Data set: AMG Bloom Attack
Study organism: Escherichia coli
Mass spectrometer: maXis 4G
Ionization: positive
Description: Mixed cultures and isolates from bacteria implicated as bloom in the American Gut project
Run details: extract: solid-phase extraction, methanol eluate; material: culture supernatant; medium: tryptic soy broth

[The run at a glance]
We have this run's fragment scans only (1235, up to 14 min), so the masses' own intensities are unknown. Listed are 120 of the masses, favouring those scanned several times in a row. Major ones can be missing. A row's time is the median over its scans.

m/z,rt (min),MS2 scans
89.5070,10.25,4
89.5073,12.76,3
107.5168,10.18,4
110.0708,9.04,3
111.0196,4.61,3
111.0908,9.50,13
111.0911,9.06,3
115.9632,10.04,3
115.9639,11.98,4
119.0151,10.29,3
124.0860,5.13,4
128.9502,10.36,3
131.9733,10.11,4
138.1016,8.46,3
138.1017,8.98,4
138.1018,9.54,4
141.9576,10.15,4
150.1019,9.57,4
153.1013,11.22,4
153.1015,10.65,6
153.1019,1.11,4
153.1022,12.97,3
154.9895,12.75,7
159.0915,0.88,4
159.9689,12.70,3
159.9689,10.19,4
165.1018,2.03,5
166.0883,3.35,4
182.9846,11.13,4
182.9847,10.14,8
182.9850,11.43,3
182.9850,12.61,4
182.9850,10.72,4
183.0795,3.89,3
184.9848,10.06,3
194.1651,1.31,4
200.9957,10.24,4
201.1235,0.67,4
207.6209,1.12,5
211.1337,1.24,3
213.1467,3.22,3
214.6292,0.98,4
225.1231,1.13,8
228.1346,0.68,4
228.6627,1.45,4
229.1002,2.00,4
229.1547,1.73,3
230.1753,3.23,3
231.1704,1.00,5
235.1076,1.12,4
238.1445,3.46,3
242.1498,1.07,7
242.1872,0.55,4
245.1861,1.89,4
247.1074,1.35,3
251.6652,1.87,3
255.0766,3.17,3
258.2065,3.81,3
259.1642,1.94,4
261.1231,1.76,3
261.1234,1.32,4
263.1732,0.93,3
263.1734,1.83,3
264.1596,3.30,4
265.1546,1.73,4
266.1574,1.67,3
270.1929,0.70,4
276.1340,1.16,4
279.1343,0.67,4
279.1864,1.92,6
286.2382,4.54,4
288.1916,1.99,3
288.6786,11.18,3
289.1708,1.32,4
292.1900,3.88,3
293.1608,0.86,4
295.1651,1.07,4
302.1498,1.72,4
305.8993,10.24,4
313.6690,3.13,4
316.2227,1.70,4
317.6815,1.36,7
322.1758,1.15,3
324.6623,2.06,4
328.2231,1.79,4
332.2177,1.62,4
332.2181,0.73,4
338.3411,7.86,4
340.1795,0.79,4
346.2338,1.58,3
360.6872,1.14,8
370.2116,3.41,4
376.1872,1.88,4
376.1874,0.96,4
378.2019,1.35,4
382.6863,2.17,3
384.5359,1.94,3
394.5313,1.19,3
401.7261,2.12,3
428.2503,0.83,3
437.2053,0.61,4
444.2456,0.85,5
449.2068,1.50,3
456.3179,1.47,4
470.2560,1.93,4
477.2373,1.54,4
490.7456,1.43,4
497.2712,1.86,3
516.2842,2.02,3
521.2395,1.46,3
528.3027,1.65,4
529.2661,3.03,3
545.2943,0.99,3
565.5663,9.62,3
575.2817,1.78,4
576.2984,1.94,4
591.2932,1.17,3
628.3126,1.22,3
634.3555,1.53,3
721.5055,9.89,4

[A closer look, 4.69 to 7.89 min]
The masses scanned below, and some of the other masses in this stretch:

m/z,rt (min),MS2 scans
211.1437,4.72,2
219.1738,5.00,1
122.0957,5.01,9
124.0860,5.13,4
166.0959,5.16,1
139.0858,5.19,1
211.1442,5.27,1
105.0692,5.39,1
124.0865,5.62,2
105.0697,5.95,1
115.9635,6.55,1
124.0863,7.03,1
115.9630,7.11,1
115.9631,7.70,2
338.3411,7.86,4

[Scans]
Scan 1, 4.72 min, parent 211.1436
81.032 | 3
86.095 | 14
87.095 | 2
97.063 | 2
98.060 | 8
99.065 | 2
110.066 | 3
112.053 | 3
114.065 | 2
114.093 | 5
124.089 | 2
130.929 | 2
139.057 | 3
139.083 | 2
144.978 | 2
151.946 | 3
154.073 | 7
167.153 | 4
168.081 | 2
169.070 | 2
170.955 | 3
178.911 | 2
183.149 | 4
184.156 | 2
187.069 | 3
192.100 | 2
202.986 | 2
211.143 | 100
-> Likely formula C11H18N2O2 ([M+H]+, ion C11H19N2O2+). (p = 0.86).
Peak formulas, by exact mass:
- 81.032: C5H5O+ loss of C6H14N2O
- 86.095: C5H12N+ loss of C6H7NO2
- 97.063: C6H9O+ loss of C5H10N2O
- 98.060: C5H8NO+ loss of C6H11NO
- 167.153: C10H19N2+ loss of CO2
- 183.149: C10H19N2O+ loss of CO
- 211.143: C11H19N2O2+ precursor
Possible structures for C11H18N2O2 [M+H]+ (probability):
- Cyclo(proline-leucine), CC(C)CC1NC(=O)C2CCCN2C1=O 0.11
- CCCCC1NC(=O)C2CCCN2C1=O 0.04
- none of these 0.85

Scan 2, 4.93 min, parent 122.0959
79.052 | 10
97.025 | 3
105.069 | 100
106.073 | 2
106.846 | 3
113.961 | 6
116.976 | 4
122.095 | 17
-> Ion formula C8H12N+; adduct and structure open. (p = 1.00).
Peak formulas, by exact mass:
- 79.052: C6H7+ loss of C2H5N
- 105.069: C8H9+ loss of NH3
- 122.095: C8H12N+ precursor

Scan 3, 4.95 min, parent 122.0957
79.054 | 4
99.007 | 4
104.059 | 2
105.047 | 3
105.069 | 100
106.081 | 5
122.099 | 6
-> Ion formula C8H12N+; adduct and structure open. (p = 1.00).
Peak formulas, by exact mass:
- 105.069: C8H9+ loss of NH3

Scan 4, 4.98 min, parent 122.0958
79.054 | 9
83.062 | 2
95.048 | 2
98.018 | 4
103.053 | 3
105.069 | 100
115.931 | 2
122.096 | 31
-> Ion formula C8H12N+; adduct and structure open. (p = 1.00).
Peak formulas, by exact mass:
- 79.054: C6H7+ loss of C2H5N
- 105.069: C8H9+ loss of NH3
- 122.096: C8H12N+ precursor

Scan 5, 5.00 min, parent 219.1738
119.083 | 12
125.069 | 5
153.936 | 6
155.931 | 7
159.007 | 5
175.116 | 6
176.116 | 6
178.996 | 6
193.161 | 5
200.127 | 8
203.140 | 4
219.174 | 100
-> Ion formula probably C15H23O+. This scan alone may not settle the call.

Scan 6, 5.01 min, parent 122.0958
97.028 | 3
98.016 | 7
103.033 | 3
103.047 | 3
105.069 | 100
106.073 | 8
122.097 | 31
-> Ion formula C8H12N+; adduct and structure open. (p = 0.91).
Peak formulas, by exact mass:
- 105.069: C8H9+ loss of NH3
- 122.097: C8H12N+ precursor

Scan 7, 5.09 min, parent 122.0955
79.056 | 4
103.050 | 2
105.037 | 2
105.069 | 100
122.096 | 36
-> Ion formula C8H12N+; adduct and structure open. (p = 1.00). Likely class: Benzene and substituted derivatives.
Peak formulas, by exact mass:
- 105.069: C8H9+ loss of NH3
- 122.096: C8H12N+ precursor

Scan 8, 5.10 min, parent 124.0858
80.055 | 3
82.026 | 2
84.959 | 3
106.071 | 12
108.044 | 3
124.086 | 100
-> Ion formula probably C6H10N3+. This scan alone may not settle the call.

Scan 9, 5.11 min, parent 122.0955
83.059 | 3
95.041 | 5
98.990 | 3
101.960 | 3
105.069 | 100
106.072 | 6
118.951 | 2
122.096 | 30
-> Ion formula C8H12N+; adduct and structure open. (p = 1.00).
Peak formulas, by exact mass:
- 105.069: C8H9+ loss of NH3
- 122.096: C8H12N+ precursor

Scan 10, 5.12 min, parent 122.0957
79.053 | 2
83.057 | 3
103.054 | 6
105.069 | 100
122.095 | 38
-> Ion formula C8H12N+; adduct and structure open. (p = 1.00). Likely class: Benzene and substituted derivatives.
Peak formulas, by exact mass:
- 105.069: C8H9+ loss of NH3
- 122.095: C8H12N+ precursor

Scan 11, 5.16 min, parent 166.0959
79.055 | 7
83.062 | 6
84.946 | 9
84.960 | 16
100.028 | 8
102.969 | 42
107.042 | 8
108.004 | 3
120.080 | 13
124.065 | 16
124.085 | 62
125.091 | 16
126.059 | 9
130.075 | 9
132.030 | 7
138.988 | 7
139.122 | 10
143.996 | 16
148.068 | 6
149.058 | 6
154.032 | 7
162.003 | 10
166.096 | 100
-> Ion formula probably C8H12N3O+. This scan alone may not settle the call.

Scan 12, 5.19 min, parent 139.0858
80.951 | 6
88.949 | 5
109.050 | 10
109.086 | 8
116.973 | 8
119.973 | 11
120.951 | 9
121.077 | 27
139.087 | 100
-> Ion formula C7H11N2O+; adduct and structure open. This scan alone may not settle the call.

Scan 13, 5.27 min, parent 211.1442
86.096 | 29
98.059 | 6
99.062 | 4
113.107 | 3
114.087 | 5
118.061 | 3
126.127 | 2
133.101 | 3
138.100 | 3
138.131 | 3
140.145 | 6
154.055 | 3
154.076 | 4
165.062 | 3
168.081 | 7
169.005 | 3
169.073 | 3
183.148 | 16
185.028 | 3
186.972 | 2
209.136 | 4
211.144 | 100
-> Likely formula C11H18N2O2 ([M+H]+, ion C11H19N2O2+). (p = 0.87).
Peak formulas, by exact mass:
- 86.096: C5H12N+ loss of C6H7NO2
- 98.059: C5H8NO+ loss of C6H11NO
- 113.107: C6H13N2+ loss of C5H6O2
- 126.127: C8H16N+ loss of C3H3NO2
- 133.101: C10H13+ loss of CH6N2O2
- 183.148: C10H19N2O+ loss of CO
- 211.144: C11H19N2O2+ precursor
Possible structures for C11H18N2O2 [M+H]+ (probability):
- Cyclo(proline-leucine), CC(C)CC1NC(=O)C2CCCN2C1=O 0.29
- CCCCC1NC(=O)C2CCCN2C1=O 0.05
- none of these 0.66

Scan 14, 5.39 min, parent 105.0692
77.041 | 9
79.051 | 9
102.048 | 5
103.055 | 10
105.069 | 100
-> Ion formula C8H9+; adduct and structure open.

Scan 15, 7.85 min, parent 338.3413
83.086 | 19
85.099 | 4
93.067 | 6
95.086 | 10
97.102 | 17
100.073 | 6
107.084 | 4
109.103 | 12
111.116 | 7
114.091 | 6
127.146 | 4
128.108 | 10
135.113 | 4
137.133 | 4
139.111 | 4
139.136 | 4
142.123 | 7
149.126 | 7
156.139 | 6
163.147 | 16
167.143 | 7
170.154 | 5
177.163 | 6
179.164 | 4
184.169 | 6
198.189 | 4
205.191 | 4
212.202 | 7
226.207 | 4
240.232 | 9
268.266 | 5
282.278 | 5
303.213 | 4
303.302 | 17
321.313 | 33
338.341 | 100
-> [M+H]+ of C22H43NO. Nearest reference: FA 22:1 amide; the fit is partial.
Peak formulas, by exact mass:
- 83.086: C6H11+
- 95.086: C7H11+
- 97.102: C7H13+
- 107.084: C8H11+
- 109.103: C8H13+
- 111.116: C8H15+
- 114.091: C6H12NO+
- 128.108: C7H14NO+
- 137.133: C10H17+
- 139.111: C9H15O+ loss of C13H29N
- 142.123: C8H16NO+ loss of C14H28
- 156.139: C9H18NO+ loss of C13H26
- 163.147: C12H19+
- 170.154: C10H20NO+ loss of C12H24
- 177.163: C13H21+
- 184.169: C11H22NO+ loss of C11H22
- 212.202: C13H26NO+ loss of C9H18
- 240.232: C15H30NO+ loss of C7H14
- 282.278: C18H36NO+ loss of C4H8
- 303.302: C22H39+ loss of H2O + NH3
- 321.313: C22H41O+ loss of NH3
- 338.341: C22H44NO+ precursor

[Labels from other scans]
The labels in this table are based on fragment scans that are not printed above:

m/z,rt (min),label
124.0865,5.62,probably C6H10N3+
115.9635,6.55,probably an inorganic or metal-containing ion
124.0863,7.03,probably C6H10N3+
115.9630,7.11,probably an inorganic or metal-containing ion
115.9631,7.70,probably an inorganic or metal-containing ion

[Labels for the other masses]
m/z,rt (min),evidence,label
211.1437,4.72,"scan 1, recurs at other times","probably C11H18N2O2 [M+H]+ (perhaps background, or a peak's tail)"
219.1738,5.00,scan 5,tentatively C15H23O+
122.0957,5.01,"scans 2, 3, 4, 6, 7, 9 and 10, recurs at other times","C8H12N+ (perhaps background, or a peak's tail)"
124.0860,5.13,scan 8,tentatively C6H10N3+
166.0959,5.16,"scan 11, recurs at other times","tentatively C8H12N3O+ (perhaps background, or a peak's tail)"
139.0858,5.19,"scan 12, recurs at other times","probably C7H11N2O+ (perhaps background, or a peak's tail)"
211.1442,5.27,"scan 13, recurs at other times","probably C11H18N2O2 [M+H]+ (perhaps background, or a peak's tail)"
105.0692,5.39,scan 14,probably C8H9+
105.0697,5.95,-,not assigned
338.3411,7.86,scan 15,"tentatively FA 22:1 amide or an isomer, C22H43NO [M+H]+, usually a lab contaminant"